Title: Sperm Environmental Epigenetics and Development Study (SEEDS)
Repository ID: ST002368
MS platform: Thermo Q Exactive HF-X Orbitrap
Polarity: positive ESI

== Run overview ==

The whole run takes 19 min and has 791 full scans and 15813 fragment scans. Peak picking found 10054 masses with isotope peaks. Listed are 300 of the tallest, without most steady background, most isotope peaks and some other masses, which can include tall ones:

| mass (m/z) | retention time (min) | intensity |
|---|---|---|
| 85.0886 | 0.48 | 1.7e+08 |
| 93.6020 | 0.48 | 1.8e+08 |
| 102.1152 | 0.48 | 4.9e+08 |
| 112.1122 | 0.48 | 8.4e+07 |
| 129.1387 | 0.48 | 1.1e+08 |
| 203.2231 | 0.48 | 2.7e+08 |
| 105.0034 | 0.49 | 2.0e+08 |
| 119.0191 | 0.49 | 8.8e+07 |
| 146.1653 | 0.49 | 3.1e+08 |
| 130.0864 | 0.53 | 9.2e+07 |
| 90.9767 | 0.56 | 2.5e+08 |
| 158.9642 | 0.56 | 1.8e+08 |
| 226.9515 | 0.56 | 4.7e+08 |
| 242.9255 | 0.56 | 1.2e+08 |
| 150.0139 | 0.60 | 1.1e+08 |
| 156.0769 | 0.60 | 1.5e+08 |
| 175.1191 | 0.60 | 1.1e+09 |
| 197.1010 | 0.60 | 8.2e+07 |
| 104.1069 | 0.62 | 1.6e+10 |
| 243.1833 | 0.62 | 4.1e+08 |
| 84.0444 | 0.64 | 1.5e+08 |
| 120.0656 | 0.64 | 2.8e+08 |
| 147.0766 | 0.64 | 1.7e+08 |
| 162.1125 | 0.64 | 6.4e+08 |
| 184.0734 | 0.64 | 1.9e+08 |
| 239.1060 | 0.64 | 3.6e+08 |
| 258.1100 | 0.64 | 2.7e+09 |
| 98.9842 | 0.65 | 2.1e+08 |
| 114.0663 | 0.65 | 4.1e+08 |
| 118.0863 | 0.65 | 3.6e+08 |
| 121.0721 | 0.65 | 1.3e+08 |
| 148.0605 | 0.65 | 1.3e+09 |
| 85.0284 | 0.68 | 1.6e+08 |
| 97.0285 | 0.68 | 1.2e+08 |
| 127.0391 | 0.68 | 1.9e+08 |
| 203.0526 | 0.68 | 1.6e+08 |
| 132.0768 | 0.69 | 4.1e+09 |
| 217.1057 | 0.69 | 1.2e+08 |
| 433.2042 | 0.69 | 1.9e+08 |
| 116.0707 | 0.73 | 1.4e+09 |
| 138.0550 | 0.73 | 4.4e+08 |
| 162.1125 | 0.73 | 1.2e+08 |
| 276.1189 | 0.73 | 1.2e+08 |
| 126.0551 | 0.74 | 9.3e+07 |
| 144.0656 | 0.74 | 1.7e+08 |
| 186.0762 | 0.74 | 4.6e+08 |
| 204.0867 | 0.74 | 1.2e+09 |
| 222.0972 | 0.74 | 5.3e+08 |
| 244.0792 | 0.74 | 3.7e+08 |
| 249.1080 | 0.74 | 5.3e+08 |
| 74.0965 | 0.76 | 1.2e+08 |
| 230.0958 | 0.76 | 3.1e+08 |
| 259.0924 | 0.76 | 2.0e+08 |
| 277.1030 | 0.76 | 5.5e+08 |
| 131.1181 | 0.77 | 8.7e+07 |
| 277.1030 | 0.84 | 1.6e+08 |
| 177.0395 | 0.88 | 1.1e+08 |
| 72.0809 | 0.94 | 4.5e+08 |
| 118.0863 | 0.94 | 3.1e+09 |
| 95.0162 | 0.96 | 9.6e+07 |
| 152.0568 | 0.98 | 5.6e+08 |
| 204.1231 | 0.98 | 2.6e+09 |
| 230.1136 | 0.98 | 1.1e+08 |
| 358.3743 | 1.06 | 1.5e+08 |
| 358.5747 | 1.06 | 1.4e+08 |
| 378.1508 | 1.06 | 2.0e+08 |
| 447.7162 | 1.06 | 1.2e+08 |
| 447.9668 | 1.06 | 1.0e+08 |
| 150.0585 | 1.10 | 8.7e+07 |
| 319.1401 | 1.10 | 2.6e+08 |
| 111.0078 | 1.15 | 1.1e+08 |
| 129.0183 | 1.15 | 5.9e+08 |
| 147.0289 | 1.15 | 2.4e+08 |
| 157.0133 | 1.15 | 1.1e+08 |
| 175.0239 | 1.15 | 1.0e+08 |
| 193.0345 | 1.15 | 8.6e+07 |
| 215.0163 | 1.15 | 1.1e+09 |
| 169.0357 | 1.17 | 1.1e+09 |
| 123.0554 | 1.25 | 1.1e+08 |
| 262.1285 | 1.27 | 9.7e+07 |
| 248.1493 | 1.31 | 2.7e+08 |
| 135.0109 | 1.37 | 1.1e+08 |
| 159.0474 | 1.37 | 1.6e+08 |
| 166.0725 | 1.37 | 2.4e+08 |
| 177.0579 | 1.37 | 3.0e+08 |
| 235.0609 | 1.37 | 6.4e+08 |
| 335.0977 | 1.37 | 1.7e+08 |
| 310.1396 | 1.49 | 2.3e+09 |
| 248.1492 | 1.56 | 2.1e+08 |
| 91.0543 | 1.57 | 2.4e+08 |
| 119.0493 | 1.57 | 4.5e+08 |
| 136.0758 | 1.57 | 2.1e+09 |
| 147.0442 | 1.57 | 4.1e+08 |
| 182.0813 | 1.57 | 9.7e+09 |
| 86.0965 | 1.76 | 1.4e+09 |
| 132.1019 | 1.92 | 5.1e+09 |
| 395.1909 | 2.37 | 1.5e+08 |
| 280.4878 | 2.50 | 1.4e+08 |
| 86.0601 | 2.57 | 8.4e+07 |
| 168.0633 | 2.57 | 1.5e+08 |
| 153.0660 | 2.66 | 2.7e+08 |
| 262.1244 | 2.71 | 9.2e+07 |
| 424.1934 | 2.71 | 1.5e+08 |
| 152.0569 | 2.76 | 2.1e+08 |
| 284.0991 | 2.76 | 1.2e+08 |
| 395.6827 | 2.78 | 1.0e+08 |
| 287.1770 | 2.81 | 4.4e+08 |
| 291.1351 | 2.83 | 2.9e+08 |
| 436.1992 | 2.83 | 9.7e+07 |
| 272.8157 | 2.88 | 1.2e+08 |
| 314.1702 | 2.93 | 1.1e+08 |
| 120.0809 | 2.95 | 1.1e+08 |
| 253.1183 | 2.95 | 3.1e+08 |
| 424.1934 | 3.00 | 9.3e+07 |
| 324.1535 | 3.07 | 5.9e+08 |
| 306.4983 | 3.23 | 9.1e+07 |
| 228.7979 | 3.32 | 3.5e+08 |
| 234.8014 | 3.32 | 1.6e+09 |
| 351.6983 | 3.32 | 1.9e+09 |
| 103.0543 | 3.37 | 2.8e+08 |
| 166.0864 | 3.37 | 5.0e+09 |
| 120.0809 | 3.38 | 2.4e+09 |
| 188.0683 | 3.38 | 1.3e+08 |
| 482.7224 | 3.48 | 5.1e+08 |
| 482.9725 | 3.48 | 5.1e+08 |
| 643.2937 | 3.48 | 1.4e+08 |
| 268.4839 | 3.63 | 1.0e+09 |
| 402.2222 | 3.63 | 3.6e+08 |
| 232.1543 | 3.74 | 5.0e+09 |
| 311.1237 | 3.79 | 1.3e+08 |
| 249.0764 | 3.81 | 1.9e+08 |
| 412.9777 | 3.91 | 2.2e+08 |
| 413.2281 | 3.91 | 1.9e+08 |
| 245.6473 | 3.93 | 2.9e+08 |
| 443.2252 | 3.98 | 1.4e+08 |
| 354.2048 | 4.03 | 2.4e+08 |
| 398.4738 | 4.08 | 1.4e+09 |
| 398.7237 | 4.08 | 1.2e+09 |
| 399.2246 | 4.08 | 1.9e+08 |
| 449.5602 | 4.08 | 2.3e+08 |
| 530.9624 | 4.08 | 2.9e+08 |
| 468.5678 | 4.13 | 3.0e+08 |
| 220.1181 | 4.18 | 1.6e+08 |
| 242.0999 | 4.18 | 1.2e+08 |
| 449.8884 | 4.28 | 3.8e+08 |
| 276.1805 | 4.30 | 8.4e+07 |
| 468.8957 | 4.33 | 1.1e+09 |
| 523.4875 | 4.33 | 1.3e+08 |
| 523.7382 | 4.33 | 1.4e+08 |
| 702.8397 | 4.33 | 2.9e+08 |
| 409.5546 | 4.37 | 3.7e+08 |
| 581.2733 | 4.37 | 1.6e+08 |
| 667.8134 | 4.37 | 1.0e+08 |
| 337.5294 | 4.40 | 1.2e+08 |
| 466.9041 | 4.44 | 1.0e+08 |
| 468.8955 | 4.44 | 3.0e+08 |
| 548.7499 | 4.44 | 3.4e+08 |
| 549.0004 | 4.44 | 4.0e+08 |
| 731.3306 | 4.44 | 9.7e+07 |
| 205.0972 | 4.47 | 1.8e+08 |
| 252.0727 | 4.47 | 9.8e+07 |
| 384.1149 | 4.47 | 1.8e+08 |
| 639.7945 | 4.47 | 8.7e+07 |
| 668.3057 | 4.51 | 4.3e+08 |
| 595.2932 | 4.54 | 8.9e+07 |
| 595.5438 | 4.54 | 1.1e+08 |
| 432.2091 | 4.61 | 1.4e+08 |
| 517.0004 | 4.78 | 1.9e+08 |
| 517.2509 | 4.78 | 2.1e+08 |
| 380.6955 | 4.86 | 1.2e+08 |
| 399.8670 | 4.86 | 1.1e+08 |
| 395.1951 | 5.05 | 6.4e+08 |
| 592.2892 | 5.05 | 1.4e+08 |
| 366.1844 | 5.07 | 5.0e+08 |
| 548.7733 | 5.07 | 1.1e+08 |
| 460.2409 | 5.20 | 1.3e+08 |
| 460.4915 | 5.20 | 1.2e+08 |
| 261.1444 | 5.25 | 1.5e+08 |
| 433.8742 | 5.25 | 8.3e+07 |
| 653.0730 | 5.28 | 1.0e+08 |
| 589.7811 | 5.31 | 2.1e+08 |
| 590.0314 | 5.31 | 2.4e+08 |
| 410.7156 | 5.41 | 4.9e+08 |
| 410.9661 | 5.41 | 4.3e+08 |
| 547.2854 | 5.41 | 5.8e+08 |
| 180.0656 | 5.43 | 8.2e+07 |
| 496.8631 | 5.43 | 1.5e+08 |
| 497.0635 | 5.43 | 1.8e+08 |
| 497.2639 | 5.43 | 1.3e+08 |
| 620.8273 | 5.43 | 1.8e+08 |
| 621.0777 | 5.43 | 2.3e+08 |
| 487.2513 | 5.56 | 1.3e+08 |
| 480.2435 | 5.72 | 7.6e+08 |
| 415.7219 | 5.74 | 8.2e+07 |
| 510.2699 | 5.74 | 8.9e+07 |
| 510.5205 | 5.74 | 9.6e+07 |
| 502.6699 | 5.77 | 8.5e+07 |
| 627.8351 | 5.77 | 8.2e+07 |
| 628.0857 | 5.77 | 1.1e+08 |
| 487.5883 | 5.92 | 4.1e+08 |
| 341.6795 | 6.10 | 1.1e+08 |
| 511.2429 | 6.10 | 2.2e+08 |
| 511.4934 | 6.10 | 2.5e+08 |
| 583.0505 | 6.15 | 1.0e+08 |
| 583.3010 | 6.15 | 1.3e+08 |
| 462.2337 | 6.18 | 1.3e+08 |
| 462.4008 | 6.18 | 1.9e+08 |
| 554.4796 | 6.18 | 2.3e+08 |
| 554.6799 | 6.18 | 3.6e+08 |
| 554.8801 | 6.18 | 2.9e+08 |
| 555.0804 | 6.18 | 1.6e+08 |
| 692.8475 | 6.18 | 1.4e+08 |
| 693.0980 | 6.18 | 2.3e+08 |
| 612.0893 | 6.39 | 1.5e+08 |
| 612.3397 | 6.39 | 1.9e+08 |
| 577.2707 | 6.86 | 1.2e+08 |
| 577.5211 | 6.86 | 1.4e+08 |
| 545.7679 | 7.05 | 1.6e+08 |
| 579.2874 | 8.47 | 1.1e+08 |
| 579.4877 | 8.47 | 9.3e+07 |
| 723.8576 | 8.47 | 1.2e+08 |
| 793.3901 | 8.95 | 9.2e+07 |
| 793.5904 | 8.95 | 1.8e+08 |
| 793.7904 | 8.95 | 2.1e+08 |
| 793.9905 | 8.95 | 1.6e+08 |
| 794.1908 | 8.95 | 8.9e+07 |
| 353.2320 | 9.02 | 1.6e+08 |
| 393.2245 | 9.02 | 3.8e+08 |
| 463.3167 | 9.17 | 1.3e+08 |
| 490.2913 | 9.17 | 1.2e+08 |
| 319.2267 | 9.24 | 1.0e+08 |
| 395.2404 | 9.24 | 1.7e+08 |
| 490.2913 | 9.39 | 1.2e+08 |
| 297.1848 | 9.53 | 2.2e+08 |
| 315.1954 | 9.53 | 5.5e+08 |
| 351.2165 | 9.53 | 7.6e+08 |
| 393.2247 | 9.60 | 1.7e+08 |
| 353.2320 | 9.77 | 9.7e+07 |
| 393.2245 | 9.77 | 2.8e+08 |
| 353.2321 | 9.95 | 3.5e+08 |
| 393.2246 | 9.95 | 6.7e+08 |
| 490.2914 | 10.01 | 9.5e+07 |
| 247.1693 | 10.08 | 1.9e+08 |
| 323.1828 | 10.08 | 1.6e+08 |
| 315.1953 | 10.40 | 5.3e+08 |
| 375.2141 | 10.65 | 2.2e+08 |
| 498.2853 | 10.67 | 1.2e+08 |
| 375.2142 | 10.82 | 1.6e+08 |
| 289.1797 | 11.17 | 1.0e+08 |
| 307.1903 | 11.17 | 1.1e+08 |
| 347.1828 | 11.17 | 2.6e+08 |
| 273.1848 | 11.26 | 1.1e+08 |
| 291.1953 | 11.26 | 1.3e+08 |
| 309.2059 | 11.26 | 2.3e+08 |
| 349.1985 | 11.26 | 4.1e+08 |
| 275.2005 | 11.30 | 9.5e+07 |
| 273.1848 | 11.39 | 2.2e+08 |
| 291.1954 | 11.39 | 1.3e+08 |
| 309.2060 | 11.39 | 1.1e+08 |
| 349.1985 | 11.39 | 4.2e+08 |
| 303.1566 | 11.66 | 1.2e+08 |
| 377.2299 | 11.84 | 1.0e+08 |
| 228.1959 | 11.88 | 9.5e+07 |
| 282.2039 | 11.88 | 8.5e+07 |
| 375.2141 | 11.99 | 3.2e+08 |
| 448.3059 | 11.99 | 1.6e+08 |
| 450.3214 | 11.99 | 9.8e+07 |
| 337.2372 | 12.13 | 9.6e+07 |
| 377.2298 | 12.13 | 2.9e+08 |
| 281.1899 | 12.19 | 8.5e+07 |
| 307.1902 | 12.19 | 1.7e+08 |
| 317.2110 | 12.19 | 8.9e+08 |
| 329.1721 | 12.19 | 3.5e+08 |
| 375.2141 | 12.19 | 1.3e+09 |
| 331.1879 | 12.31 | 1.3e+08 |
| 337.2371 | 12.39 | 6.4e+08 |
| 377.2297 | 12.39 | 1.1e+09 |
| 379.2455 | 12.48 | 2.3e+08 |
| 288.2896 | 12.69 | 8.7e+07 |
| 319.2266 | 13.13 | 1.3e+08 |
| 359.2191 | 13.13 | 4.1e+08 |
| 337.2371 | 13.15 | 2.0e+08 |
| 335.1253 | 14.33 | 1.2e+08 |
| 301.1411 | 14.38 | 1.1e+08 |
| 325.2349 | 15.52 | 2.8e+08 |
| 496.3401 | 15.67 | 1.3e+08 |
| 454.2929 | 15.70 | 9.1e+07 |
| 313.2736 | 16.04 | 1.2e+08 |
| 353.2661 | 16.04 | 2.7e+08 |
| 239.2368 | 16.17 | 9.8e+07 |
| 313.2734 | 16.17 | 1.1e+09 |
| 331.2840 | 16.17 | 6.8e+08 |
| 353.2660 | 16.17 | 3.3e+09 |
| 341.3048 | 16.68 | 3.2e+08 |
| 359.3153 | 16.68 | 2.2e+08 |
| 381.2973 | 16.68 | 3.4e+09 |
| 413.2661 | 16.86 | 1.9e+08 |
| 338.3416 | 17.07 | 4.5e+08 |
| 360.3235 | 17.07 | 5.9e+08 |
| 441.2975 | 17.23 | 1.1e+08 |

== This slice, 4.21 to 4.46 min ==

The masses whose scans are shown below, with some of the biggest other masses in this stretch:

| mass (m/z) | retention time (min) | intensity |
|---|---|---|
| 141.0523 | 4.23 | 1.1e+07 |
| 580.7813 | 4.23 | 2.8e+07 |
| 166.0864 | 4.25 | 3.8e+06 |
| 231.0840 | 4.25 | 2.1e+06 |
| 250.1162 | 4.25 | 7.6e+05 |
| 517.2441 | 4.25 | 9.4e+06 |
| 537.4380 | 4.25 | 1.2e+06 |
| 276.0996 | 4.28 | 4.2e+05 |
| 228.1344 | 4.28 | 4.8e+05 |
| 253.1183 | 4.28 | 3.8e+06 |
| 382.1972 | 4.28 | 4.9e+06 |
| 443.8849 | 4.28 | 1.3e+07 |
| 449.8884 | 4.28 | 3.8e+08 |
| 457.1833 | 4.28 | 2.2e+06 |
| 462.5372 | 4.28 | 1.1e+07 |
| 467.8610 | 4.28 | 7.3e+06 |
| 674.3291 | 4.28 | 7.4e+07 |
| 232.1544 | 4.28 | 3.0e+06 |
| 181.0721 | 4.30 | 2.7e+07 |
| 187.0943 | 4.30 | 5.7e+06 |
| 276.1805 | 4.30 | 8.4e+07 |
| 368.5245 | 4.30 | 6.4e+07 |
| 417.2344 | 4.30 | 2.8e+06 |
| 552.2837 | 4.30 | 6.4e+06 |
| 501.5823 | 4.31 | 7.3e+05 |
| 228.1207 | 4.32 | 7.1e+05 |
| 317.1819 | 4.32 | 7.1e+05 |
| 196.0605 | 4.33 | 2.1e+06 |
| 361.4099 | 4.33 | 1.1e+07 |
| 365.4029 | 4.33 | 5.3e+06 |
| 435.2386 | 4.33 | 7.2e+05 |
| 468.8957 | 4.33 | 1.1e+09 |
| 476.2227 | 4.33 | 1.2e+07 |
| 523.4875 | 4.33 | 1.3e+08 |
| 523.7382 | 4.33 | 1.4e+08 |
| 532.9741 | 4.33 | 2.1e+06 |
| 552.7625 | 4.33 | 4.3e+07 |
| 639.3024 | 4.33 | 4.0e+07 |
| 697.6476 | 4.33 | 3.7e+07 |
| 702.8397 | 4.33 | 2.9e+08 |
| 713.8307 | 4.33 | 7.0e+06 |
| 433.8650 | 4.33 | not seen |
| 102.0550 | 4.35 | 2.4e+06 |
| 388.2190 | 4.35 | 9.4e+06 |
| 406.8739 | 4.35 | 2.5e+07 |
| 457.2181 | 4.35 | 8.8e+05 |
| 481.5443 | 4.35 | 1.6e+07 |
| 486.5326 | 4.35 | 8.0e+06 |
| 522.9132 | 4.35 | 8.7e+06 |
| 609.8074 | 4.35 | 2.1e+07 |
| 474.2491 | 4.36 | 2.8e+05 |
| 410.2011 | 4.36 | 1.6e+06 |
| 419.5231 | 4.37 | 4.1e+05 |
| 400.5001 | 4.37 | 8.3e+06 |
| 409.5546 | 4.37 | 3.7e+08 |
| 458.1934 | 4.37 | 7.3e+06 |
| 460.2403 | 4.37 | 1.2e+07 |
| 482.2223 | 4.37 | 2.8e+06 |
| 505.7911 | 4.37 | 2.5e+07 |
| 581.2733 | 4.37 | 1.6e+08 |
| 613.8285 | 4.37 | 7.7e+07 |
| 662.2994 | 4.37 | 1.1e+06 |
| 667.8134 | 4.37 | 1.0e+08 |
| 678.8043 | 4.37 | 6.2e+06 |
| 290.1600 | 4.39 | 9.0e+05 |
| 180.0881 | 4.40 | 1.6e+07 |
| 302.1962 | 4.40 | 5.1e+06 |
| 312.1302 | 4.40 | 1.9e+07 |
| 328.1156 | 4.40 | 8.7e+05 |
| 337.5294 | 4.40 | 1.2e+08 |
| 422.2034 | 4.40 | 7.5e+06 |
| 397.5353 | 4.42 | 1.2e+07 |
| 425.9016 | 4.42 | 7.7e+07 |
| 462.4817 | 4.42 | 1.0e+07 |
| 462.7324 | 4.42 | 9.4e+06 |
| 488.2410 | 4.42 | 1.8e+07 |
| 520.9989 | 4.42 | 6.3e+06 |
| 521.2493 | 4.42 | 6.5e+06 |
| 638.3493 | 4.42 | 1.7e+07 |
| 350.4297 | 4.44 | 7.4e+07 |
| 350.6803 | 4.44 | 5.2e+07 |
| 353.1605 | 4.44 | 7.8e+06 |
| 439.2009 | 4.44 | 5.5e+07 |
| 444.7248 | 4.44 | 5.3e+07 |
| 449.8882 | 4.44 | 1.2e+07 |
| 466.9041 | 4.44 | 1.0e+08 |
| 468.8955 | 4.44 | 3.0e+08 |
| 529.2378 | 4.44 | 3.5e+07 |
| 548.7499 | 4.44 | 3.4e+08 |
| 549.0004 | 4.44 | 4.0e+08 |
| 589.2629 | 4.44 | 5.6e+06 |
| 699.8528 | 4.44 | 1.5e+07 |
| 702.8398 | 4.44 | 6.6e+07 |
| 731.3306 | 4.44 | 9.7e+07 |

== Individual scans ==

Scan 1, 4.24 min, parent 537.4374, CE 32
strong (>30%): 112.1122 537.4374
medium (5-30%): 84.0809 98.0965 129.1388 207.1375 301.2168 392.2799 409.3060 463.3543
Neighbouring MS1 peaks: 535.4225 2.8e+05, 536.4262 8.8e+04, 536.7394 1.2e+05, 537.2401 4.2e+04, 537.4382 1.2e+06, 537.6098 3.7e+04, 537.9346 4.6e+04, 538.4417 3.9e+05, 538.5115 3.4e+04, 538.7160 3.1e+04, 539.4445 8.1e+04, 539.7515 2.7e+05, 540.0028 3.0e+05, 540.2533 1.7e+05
Tentative formulas, best first: C30H57N4O4+, score 0.53. If right, neutral C30H56N4O4, [M+H]+. If C30H57N4O4+: fragment formulas: 463.3543 C27H47N2O4+, 409.3060 C23H41N2O4+, 392.2799 C23H38NO4+, 207.1375 C13H19O2+, 129.1388 C7H17N2+, 112.1122 C7H14N+, 98.0965 C6H12N+, 84.0809 C5H10N+. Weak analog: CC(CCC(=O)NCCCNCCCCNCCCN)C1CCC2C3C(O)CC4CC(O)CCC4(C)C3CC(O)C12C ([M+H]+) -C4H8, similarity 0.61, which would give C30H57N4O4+.

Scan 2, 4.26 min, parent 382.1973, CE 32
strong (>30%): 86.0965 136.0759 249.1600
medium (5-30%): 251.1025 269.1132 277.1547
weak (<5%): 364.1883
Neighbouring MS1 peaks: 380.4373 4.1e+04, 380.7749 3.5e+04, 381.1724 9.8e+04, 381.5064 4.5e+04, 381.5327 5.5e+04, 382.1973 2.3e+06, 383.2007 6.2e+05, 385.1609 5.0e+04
C18H28N3O6+; most likely C18H27N3O6 as [M+H]+. No structure assigned. Estimated probability 1.00.
Fragment ions:
- 86.0965 C5H12N+
- 136.0759 C8H10NO+
- 249.1600 C14H21N2O2+
- 251.1025 C12H15N2O4+
- 269.1132 C12H17N2O5+
- 277.1547 C15H21N2O3+

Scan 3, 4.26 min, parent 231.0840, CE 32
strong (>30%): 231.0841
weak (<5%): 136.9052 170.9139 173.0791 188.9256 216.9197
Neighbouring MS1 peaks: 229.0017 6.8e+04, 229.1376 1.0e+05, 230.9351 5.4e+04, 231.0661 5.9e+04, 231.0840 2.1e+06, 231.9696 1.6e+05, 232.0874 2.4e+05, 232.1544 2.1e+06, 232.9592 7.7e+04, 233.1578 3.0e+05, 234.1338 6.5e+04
Best ion formula, uncertain: C8H16NaO6+.

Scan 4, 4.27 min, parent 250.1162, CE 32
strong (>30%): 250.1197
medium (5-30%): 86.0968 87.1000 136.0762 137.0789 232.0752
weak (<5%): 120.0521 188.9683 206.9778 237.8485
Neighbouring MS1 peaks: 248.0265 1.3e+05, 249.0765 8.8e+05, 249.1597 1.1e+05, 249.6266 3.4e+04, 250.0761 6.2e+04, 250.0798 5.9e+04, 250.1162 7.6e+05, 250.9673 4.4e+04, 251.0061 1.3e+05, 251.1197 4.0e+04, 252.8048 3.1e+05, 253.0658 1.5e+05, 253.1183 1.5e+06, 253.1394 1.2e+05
Small ions: 136.0762 C8H10NO+, 86.0968 C5H12N+. Commonly read as 136.0762 (tyrosine immonium), 86.0968 (leucine or isoleucine immonium), though other structures fit.

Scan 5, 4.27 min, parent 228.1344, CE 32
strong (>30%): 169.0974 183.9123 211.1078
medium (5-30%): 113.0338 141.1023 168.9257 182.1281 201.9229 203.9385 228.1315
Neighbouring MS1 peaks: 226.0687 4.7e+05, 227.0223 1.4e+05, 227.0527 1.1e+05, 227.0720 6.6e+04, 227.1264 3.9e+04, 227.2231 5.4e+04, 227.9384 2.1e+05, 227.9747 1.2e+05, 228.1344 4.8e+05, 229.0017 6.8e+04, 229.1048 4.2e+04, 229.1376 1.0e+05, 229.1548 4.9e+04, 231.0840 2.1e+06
Best ion formula, uncertain: C10H18N3O3+. The call may need more than this one scan. Estimated probability 0.84.
Ranked candidates for C10H17N3O3 [M+H]+:
- 0.08 CC(C)CC1NC(=O)C(CC(N)=O)NC1=O
- 0.06 Cordycedipeptide A, CCC(C)C1NC(=O)C(CC(N)=O)NC1=O
- 0.86 none of these
Fragment ions:
- 113.0338 C4H5N2O2+
- 141.1023 C7H13N2O+ (loss of C3H5NO2)
- 169.0974 C8H13N2O2+ (loss of C2H5NO)
- 182.1281 C9H16N3O+ (loss of CH2O2)
- 211.1078 C10H15N2O3+ (loss of NH3)

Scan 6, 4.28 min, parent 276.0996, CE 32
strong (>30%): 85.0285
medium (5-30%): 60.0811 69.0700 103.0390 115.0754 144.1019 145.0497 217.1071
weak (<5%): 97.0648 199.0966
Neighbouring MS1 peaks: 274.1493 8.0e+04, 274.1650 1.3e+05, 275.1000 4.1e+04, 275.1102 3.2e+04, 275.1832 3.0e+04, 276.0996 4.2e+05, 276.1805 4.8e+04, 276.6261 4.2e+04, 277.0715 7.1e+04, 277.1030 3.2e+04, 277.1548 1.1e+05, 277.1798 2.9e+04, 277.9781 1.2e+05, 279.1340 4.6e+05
Small ions: 145.0497 C6H9O4+, 144.1019 C7H14NO2+, 115.0754 C6H11O2+, 103.0390 C4H7O3+, 85.0285 C4H5O2+, 69.0700 C5H9+, 60.0811 C3H10N+. Commonly read as 85.0285 (the acylcarnitine marker), though other structures fit.

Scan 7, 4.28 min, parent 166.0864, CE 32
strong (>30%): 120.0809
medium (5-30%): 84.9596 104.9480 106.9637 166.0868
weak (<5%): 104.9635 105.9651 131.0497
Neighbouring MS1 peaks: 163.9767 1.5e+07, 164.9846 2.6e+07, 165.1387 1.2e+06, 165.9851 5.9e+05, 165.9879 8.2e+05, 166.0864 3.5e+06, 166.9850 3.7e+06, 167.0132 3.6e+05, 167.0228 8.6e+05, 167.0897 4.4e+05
C9H12NO2+; most likely C9H11NO2 as [M+H]+. No structure assigned. Estimated probability 1.00.
Fragment ions:
- 120.0809 C8H10N+ (loss of CH2O2)
- 166.0868 C9H12NO2+ precursor

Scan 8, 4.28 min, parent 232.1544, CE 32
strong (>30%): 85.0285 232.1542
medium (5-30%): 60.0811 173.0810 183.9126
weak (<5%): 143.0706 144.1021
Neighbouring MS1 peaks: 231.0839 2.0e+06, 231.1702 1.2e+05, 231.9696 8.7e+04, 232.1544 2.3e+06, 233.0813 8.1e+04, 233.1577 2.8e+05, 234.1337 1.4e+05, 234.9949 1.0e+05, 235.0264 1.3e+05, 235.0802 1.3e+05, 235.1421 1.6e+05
[M]+ of CAR 4:0, C11H22NO4; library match, given at the level the spectrum supports. The spectrum gives chain length, not branching or attachment site.
Fragment ions:
- 60.0811 C3H10N+
- 85.0285 C4H5O2+
- 144.1021 C7H14NO2+ (loss of C4H8O2)
- 173.0810 C8H13O4+ (loss of C3H9N)
- 232.1542 C11H22NO4+ precursor

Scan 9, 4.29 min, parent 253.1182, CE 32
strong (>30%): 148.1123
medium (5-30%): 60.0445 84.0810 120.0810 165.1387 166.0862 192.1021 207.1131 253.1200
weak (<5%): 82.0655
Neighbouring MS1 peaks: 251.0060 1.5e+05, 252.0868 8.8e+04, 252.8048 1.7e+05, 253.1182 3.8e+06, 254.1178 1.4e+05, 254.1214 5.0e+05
Best ion formula, uncertain: C12H17N2O4+. Estimated probability 0.89.
Fragment ions:
- 60.0445 C2H6NO+
- 82.0655 C5H8N+
- 84.0810 C5H10N+
- 120.0810 C8H10N+
- 148.1123 C10H14N+
- 165.1387 C10H17N2+ (loss of C2O4)
- 166.0862 C9H12NO2+ (loss of C3H5NO2)
- 192.1021 C11H14NO2+ (loss of CH3NO2)
- 207.1131 C11H15N2O2+ (loss of CH2O2)
- 253.1200 C12H17N2O4+ precursor

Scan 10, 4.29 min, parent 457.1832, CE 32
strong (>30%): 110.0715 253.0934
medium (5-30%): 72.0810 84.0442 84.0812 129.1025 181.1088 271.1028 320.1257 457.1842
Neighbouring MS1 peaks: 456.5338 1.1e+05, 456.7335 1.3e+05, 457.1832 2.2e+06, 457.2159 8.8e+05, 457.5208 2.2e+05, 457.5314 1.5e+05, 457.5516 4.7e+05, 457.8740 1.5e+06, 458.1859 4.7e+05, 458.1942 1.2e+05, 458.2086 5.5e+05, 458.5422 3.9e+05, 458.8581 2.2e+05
Likely NC(Cc1cnc[nH]1)C(=O)NC(CC(=O)O)C(=O)NC(Cc1c[nH]c2ccccc12)C(=O)O or a close isomer (C21H24N6O6, [M+H]+). Estimated probability 0.73. The spectrum may be mixed.
Fragment ions:
- 72.0810 C4H10N+
- 84.0442 C4H6NO+
- 84.0812 C5H10N+
- 110.0715 C5H8N3+
- 129.1025 C6H13N2O+
- 181.1088 C8H13N4O+
- 253.0934 C10H13N4O4+
- 457.1842 C21H25N6O6+ precursor

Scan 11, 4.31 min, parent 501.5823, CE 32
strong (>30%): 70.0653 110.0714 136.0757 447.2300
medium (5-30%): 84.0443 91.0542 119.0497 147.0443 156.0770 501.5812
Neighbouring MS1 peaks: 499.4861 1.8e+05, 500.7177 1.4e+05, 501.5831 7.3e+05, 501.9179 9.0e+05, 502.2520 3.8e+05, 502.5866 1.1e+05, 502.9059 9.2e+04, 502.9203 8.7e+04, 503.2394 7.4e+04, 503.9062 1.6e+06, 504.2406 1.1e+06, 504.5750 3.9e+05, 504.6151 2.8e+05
Small ions: 156.0770 C6H10N3O2+, 136.0757 C8H10NO+, 110.0714 C5H8N3+, 91.0542 C7H7+, 84.0443 C4H6NO+, 70.0653 C4H8N+. Commonly read as 136.0757 (tyrosine immonium), 110.0714 (histidine immonium), 70.0653 (proline immonium), though other structures fit. The spectrum may be mixed.

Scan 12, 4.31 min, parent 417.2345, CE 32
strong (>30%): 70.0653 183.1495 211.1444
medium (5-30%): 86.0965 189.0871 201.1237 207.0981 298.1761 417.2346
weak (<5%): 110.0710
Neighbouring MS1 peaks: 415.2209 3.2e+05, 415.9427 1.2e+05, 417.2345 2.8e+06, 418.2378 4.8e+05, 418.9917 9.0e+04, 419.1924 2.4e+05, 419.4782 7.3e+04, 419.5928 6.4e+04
C18H33N4O7+; most likely C18H32N4O7 as [M+H]+. No structure assigned. Estimated probability 1.00.
Ranked candidates for C18H32N4O7 [M+H]+:
- 0.12 CC(C)CC(NC(=O)C1CCCN1)C(=O)NC(CO)C(=O)NC(C(=O)O)C(C)O (in silico)
- 0.06 CCC(C)C(NC(=O)C1CCCN1)C(=O)NC(CO)C(=O)NC(C(=O)O)C(C)O (in silico)
- 0.82 none of these
Fragment ions:
- 70.0653 C4H8N+
- 86.0965 C5H12N+
- 110.0710 C5H8N3+
- 183.1495 C10H19N2O+
- 189.0871 C7H13N2O4+
- 201.1237 C9H17N2O3+
- 207.0981 C7H15N2O5+
- 211.1444 C11H19N2O2+
- 298.1761 C14H24N3O4+
- 417.2346 C18H33N4O7+ precursor

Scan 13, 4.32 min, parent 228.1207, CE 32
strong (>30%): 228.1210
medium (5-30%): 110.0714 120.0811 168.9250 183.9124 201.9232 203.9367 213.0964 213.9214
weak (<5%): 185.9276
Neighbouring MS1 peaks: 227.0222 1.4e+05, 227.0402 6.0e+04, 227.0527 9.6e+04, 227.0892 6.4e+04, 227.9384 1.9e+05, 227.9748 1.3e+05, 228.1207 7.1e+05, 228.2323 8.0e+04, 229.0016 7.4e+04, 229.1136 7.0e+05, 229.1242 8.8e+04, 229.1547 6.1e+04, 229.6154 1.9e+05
Small ions: 110.0714 C5H8N3+. Commonly read as 110.0714 (histidine immonium), though other structures fit.

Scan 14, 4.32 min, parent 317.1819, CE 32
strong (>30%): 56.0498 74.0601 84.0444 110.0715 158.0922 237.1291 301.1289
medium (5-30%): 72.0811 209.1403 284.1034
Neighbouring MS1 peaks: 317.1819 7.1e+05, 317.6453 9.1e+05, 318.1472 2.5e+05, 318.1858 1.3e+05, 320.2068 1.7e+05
C13H25N4O5+; most likely C13H24N4O5 as [M+H]+. No structure assigned. A better scan would help confirm this. Estimated probability 0.93. The spectrum may be mixed.
Ranked candidates for C13H24N4O5 [M+H]+:
- 0.17 Asn-Ala-Leu, CC(C)CC(NC(=O)C(C)NC(=O)C(N)CC(N)=O)C(=O)O
- 0.10 Asn-Ala-Ile, CCC(C)C(NC(=O)C(C)NC(=O)C(N)CC(N)=O)C(=O)O
- 0.73 none of these
Fragment ions:
- 56.0498 C3H6N+
- 72.0811 C4H10N+
- 74.0601 C3H8NO+
- 84.0444 C4H6NO+
- 110.0715 C5H8N3+
- 158.0922 C6H12N3O2+
- 209.1403 C10H17N4O+

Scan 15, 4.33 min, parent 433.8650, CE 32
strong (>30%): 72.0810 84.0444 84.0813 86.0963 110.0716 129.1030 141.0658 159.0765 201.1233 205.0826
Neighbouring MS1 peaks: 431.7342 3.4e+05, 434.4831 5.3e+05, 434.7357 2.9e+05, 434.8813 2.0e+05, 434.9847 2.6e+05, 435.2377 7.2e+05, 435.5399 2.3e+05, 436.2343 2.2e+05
Small ions: 159.0765 C6H11N2O3+, 141.0658 C6H9N2O2+, 110.0716 C5H8N3+, 86.0963 C5H12N+, 84.0813 C5H10N+, 84.0444 C4H6NO+, 72.0810 C4H10N+. Commonly read as 110.0716 (histidine immonium), 86.0963 (leucine or isoleucine immonium), 84.0813 (lysine or pipecolate immonium), though other structures fit.

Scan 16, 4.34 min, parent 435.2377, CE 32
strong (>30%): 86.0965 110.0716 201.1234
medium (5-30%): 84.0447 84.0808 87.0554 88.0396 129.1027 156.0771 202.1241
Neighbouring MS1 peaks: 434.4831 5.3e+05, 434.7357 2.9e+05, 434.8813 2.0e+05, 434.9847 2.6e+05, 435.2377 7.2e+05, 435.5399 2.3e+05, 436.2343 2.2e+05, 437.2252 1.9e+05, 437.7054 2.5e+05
Small ions: 156.0771 C6H10N3O2+, 129.1027 C6H13N2O+, 110.0716 C5H8N3+, 88.0396 C3H6NO2+, 87.0554 C3H7N2O+, 86.0965 C5H12N+, 84.0808 C5H10N+, 84.0447 C4H6NO+. Commonly read as 110.0716 (histidine immonium), 86.0965 (leucine or isoleucine immonium), 84.0808 (lysine or pipecolate immonium), though other structures fit. The spectrum may be mixed.

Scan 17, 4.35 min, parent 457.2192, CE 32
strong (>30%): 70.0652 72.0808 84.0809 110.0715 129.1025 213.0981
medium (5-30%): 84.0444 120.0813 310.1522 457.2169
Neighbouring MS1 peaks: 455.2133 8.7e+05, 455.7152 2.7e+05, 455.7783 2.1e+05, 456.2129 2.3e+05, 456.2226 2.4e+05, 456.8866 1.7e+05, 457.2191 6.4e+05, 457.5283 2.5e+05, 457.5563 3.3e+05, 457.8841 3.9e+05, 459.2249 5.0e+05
C22H29N6O5+; most likely C22H28N6O5 as [M+H]+. No structure assigned. Estimated probability 0.98. Class: Polypeptides.
Ranked candidates for C22H28N6O5 [M+H]+:
- 0.22 NC(Cc1ccccc1)C(=O)N1CCCC1C(=O)NC(Cc1cnc[nH]1)C(=O)NCC(=O)O (in silico)
- 0.78 none of these
Fragment ions:
- 70.0652 C4H8N+
- 72.0808 C4H10N+
- 84.0444 C4H6NO+
- 84.0809 C5H10N+
- 110.0715 C5H8N3+
- 120.0813 C8H10N+
- 129.1025 C6H13N2O+
- 213.0981 C8H13N4O3+
- 310.1522 C13H20N5O4+
- 457.2169 C22H29N6O5+ precursor

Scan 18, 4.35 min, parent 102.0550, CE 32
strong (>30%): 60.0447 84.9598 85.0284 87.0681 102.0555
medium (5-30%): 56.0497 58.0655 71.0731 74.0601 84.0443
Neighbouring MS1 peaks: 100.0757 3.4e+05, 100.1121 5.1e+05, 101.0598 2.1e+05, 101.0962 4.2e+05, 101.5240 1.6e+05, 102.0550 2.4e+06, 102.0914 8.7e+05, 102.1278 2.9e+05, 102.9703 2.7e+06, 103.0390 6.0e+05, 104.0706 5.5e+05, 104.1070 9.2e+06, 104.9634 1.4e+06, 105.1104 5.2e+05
Composition C4H8NO2+; not identified further. Estimated probability 1.00.
Fragment ions:
- 56.0497 C3H6N+ (loss of CH2O2)
- 58.0655 C3H8N+ (loss of CO2)
- 60.0447 C2H6NO+ (loss of C2H2O)
- 74.0601 C3H8NO+ (loss of CO)
- 84.0443 C4H6NO+ (loss of H2O)
- 85.0284 C4H5O2+ (loss of NH3)
- 102.0555 C4H8NO2+ precursor

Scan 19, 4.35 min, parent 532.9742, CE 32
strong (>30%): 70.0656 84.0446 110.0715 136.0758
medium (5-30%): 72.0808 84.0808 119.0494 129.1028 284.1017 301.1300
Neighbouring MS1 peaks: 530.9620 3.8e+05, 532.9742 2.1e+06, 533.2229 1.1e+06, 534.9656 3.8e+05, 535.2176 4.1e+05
Small ions: 136.0758 C8H10NO+, 129.1028 C6H13N2O+, 110.0715 C5H8N3+, 84.0808 C5H10N+, 84.0446 C4H6NO+, 72.0808 C4H10N+, 70.0656 C4H8N+. Commonly read as 136.0758 (tyrosine immonium), 110.0715 (histidine immonium), 84.0808 (lysine or pipecolate immonium), though other structures fit.

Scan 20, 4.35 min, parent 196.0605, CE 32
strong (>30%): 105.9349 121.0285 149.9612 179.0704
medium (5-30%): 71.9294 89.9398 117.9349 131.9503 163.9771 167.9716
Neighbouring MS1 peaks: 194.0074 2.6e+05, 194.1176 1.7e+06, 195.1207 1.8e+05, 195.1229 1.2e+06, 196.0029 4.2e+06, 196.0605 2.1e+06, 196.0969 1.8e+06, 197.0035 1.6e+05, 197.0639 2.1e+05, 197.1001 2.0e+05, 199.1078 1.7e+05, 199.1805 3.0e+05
Composition C9H10NO4+; not identified further. Some main peaks are unassigned, so the spectrum may be mixed. The spectrum may be mixed.

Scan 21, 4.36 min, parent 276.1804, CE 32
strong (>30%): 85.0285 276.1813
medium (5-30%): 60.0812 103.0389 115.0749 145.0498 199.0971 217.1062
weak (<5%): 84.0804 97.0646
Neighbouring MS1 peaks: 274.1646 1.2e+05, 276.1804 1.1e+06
CAR 6:0;O, C13H25NO5, [M+H]+; acylcarnitine by its class-specific fragments.
Fragment ions:
- 60.0812 C3H10N+
- 84.0804 C5H10N+
- 85.0285 C4H5O2+
- 97.0646 C6H9O+
- 103.0389 C4H7O3+
- 115.0749 C6H11O2+
- 145.0498 C6H9O4+
- 199.0971 C10H15O4+
- 276.1813 C13H26NO5+ precursor

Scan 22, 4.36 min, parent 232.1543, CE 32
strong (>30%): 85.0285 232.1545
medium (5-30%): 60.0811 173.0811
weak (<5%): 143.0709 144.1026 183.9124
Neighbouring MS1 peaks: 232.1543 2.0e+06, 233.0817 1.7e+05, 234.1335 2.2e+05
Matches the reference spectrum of CAR 4:0: C11H22NO4, ion [M]+.
Fragment ions:
- 60.0811 C3H10N+
- 85.0285 C4H5O2+
- 144.1026 C7H14NO2+ (loss of C4H8O2)
- 173.0811 C8H13O4+ (loss of C3H9N)
- 232.1545 C11H22NO4+ precursor

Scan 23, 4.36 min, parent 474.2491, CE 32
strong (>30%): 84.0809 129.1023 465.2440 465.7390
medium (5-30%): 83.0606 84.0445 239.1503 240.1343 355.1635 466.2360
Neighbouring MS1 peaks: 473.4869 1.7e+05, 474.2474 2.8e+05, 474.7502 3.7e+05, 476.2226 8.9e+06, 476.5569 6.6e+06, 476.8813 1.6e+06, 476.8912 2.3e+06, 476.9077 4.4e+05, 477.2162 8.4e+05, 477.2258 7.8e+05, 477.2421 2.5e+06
Small ions: 129.1023 C6H13N2O+, 84.0809 C5H10N+, 84.0445 C4H6NO+, 83.0606 C4H7N2+. Commonly read as 84.0809 (lysine or pipecolate immonium), 84.0445 (glutamate or glutamine fragment), though other structures fit. The spectrum may be mixed.

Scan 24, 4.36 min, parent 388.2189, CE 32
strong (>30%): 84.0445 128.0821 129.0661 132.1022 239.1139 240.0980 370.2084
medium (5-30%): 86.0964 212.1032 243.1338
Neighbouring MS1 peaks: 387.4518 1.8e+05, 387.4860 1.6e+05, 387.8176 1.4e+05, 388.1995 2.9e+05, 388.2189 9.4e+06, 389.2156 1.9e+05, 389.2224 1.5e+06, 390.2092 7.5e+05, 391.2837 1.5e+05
C16H30N5O6+; most likely C16H29N5O6 as [M+H]+. No structure assigned. Estimated probability 1.00.
Ranked candidates for C16H29N5O6 [M+H]+:
- 0.28 Gln-Gln-Leu, CC(C)CC(NC(=O)C(CCC(N)=O)NC(=O)C(N)CCC(N)=O)C(=O)O
- 0.15 Gln-Gln-Ile, CCC(C)C(NC(=O)C(CCC(N)=O)NC(=O)C(N)CCC(N)=O)C(=O)O
- 0.57 none of these
Fragment ions:
- 84.0445 C4H6NO+
- 86.0964 C5H12N+
- 128.0821 C5H10N3O+
- 129.0661 C5H9N2O2+
- 132.1022 C6H14NO2+
- 212.1032 C9H14N3O3+
- 239.1139 C10H15N4O3+
- 240.0980 C10H14N3O4+
- 243.1338 C11H19N2O4+
- 370.2084 C16H28N5O5+ (loss of H2O)

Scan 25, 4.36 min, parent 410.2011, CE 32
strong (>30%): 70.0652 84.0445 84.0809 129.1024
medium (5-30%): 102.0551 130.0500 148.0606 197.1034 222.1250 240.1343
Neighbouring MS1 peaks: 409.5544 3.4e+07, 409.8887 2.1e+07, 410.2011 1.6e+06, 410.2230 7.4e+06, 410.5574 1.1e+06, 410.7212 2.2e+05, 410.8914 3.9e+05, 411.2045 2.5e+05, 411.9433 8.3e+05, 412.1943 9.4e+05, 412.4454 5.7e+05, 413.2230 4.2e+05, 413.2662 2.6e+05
C16H29N5NaO6+; most likely C16H29N5O6 as [M+Na]+. No structure assigned. This ion alone may not settle the call. Estimated probability 0.93.
Fragment ions:
- 70.0652 C4H8N+
- 84.0445 C4H6NO+
- 84.0809 C5H10N+
- 102.0551 C4H8NO2+
- 129.1024 C6H13N2O+
- 130.0500 C5H8NO3+
- 148.0606 C5H10NO4+
- 197.1034 C8H13N4O2+
- 240.1343 C11H18N3O3+

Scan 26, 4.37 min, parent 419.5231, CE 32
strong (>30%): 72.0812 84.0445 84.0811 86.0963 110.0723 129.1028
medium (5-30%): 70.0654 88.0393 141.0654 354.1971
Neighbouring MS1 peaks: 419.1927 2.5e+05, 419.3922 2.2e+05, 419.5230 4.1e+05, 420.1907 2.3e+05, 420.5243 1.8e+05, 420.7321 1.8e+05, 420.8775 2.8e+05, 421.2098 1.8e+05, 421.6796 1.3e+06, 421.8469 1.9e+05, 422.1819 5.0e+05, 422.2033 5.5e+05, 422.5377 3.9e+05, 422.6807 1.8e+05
Small ions: 129.1028 C6H13N2O+, 88.0393 C3H6NO2+, 86.0963 C5H12N+, 84.0811 C5H10N+, 84.0445 C4H6NO+, 72.0812 C4H10N+, 70.0654 C4H8N+. Commonly read as 86.0963 (leucine or isoleucine immonium), 84.0811 (lysine or pipecolate immonium), 84.0445 (glutamate or glutamine fragment), though other structures fit. The spectrum may be mixed.

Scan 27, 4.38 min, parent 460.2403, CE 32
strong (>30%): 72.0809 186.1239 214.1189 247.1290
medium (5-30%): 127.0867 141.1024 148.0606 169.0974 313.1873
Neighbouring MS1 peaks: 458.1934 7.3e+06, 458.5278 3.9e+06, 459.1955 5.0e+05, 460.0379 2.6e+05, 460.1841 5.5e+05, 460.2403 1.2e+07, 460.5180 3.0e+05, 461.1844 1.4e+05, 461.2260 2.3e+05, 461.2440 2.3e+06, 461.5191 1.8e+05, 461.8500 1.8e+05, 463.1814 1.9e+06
C19H34N5O8+; most likely C19H33N5O8 as [M+H]+. No structure assigned. Estimated probability 1.00. Class: Polypeptides.
Ranked candidates for C19H33N5O8 [M+H]+:
- 0.19 CC(C)C(NC(=O)C(N)CC(N)=O)C(=O)NC(C(=O)NC(CCC(=O)O)C(=O)O)C(C)C (in silico)
- 0.81 none of these
Fragment ions:
- 72.0809 C4H10N+
- 127.0867 C6H11N2O+
- 141.1024 C7H13N2O+
- 148.0606 C5H10NO4+
- 169.0974 C8H13N2O2+
- 186.1239 C8H16N3O2+
- 214.1189 C9H16N3O3+
- 247.1290 C10H19N2O5+
- 313.1873 C14H25N4O4+

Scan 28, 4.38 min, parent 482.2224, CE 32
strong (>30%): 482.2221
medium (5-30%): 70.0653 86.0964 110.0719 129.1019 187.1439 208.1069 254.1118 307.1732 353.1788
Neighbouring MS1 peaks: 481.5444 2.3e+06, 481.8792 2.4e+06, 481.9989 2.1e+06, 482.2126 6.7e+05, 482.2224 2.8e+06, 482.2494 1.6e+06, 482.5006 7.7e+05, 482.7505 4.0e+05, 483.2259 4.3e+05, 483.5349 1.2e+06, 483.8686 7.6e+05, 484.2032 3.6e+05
Elutes with scan 27, and the two masses fit one molecule, C19H33N5O8, as [M+H]+ there and [M+Na]+ here. The ion is then C19H33N5NaO8+.
Ranked candidates for C19H33N5O8 [M+Na]+:
- 0.18 CC(C)C(NC(=O)C(N)CC(N)=O)C(=O)NC(C(=O)NC(CCC(=O)O)C(=O)O)C(C)C (in silico)
- 0.82 none of these
Fragment ions:
- 70.0653 C4H8N+
- 86.0964 C5H12N+
- 110.0719 C5H8N3+
- 129.1019 C6H13N2O+
- 187.1439 C9H19N2O2+
- 254.1118 C9H17N3NaO4+
- 353.1788 C14H26N4NaO5+
- 482.2221 C19H33N5NaO8+ precursor

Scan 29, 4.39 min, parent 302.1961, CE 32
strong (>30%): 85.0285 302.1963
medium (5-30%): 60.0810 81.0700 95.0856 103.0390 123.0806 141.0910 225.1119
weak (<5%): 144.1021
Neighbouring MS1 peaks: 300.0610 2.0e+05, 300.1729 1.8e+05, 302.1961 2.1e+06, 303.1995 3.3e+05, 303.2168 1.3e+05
Lipid: CAR 8:1;O (C15H27NO5, [M+H]+).
Fragment ions:
- 60.0810 C3H10N+
- 81.0700 C6H9+
- 85.0285 C4H5O2+
- 95.0856 C7H11+
- 103.0390 C4H7O3+
- 123.0806 C8H11O+
- 141.0910 C8H13O2+
- 144.1021 C7H14NO2+
- 225.1119 C12H17O4+
- 302.1963 C15H28NO5+ precursor

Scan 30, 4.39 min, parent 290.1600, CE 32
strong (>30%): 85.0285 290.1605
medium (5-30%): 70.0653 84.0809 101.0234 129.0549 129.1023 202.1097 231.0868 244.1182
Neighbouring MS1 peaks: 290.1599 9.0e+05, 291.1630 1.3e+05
[M+H]+ of CAR 6:1;O2, C13H23NO6 (rule-based lipid annotation). Only the carbons, unsaturation and extra oxygens of the chain are known.
Fragment ions:
- 70.0653 C4H8N+
- 84.0809 C5H10N+
- 85.0285 C4H5O2+
- 101.0234 C4H5O3+
- 129.0549 C6H9O3+
- 231.0868 C10H15O6+ (loss of C3H9N)
- 244.1182 C11H18NO5+ (loss of C2H6O)
- 290.1605 C13H24NO6+ precursor

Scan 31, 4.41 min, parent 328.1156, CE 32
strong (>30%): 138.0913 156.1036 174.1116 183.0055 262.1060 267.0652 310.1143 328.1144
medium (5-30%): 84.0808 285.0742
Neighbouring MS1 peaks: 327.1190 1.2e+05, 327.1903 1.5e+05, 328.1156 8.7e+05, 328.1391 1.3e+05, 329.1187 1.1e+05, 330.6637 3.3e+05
Composition C13H23KNO6+; not identified further. This ion alone may not settle the call. Estimated probability 0.96.
Fragment ions:
- 84.0808 C5H10N+
- 138.0913 C8H12NO+
- 183.0055 C6H8KO4+
- 262.1060 C9H21KNO5+ (loss of C4H2O)
- 285.0742 C11H18KO6+ (loss of C2H5N)
- 328.1144 C13H23KNO6+ precursor

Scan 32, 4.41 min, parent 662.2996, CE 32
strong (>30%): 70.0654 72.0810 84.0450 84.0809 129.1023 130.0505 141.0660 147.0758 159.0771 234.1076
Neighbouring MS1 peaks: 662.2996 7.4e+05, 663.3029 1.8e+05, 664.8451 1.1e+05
Small ions: 159.0771 C6H11N2O3+, 141.0660 C6H9N2O2+, 130.0505 C5H8NO3+, 129.1023 C6H13N2O+, 84.0809 C5H10N+, 84.0450 C4H6NO+, 72.0810 C4H10N+, 70.0654 C4H8N+. Commonly read as 84.0809 (lysine or pipecolate immonium), 84.0450 (glutamate or glutamine fragment), 70.0654 (proline immonium), though other structures fit.

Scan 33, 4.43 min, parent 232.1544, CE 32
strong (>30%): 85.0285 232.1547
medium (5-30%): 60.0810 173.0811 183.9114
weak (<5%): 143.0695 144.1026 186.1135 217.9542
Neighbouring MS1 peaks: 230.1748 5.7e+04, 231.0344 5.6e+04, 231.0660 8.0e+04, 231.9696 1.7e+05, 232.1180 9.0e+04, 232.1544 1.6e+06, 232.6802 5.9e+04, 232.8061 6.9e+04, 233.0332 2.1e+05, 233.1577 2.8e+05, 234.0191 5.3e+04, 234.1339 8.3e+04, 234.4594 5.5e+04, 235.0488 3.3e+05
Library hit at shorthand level: CAR 4:0 | C11H22NO4 | [M]+. The spectrum gives chain length, not branching or attachment site. Class: acylcarnitine.
Fragment ions:
- 60.0810 C3H10N+
- 85.0285 C4H5O2+
- 144.1026 C7H14NO2+ (loss of C4H8O2)
- 173.0811 C8H13O4+ (loss of C3H9N)
- 232.1547 C11H22NO4+ precursor

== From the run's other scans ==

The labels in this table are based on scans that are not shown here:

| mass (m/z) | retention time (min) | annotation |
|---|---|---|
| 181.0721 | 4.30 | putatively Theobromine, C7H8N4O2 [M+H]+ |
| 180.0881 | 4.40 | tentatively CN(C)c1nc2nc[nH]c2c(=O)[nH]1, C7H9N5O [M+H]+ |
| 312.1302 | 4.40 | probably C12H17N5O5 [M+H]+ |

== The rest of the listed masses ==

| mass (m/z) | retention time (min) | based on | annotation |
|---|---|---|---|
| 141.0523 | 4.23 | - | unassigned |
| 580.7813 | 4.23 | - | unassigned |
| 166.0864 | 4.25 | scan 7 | probably C9H11NO2 [M+H]+ |
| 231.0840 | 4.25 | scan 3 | tentatively C8H16NaO6+ |
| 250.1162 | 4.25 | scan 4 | unassigned |
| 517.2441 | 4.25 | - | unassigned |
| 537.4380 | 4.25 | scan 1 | unassigned |
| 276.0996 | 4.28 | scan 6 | unassigned |
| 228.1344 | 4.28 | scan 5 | tentatively C10H18N3O3+ |
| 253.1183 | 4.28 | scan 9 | tentatively C12H17N2O4+ |
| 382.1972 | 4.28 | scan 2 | probably C18H27N3O6 [M+H]+ |
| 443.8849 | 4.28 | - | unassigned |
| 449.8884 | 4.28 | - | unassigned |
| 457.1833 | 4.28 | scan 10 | likely NC(Cc1cnc[nH]1)C(=O)NC(CC(=O)O)C(=O)NC(Cc1c[nH]c2ccccc12)C(=O)O or an isomer, C21H24N6O6 [M+H]+ (the spectrum may be mixed) |
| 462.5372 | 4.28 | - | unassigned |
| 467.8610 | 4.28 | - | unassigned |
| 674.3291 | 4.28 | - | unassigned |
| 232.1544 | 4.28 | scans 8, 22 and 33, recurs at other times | putatively CAR 4:0, C11H22NO4 [M]+ (perhaps background, or a peak's tail) |
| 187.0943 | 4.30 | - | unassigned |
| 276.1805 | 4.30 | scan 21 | CAR 6:0;O, C13H25NO5 [M+H]+ |
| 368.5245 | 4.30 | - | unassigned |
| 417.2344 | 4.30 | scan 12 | probably C18H32N4O7 [M+H]+ |
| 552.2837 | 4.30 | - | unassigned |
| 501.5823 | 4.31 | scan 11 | unassigned |
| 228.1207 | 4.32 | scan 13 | unassigned |
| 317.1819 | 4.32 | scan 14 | probably C13H24N4O5 [M+H]+ (the spectrum may be mixed) |
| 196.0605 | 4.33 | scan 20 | probably C9H10NO4+ (the spectrum may be mixed) |
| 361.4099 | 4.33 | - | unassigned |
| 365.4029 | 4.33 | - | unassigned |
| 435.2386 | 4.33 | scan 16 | unassigned |
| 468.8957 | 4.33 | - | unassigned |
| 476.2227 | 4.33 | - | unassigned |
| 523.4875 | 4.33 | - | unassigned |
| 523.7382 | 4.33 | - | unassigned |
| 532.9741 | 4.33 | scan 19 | unassigned |
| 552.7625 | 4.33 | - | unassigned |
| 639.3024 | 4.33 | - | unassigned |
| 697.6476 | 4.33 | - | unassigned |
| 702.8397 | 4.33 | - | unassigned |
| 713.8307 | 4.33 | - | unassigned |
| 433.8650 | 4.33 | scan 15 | unassigned |
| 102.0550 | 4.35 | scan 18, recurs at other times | C4H8NO2+ (perhaps background, or a peak's tail) |
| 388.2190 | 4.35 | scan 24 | probably C16H29N5O6 [M+H]+ |
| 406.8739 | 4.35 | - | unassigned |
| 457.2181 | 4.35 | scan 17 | probably C22H28N6O5 [M+H]+ |
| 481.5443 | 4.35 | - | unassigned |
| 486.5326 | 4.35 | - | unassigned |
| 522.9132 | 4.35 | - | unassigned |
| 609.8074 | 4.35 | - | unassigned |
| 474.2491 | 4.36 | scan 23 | unassigned |
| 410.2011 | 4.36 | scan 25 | probably C16H29N5O6 [M+Na]+ |
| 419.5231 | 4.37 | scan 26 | unassigned |
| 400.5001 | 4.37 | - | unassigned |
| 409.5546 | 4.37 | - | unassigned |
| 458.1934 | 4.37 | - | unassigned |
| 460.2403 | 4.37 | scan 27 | probably C19H33N5O8 [M+H]+ |
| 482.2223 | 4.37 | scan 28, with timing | probably [M+Na]+ of the molecule that gives 460.2403 (C19H33N5O8) |
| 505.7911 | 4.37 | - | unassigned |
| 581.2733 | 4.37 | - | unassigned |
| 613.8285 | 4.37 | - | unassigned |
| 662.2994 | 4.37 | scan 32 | unassigned |
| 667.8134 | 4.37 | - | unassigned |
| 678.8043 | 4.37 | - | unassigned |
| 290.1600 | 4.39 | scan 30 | CAR 6:1;O2, C13H23NO6 [M+H]+ |
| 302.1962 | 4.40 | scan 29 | CAR 8:1;O, C15H27NO5 [M+H]+ |
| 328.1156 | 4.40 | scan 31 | probably C13H23KNO6+ |
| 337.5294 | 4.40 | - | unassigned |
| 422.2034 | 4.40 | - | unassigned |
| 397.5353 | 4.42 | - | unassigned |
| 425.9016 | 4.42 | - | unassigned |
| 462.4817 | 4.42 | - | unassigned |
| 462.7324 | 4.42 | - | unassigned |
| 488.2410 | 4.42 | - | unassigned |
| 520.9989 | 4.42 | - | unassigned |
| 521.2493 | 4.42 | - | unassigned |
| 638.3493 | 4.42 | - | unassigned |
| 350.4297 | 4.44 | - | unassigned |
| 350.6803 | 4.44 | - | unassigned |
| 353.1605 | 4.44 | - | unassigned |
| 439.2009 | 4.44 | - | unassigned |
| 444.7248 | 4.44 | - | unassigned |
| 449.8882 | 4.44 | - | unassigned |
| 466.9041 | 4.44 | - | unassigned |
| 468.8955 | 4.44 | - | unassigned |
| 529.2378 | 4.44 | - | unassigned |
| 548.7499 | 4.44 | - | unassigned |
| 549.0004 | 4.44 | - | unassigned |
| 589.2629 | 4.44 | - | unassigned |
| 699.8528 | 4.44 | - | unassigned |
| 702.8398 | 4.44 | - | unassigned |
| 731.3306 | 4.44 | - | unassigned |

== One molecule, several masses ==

- At 4.37 min, 2 masses probably come from one molecule, C19H33N5O8: 460.2403 [M+H]+ and 482.2223 [M+Na]+.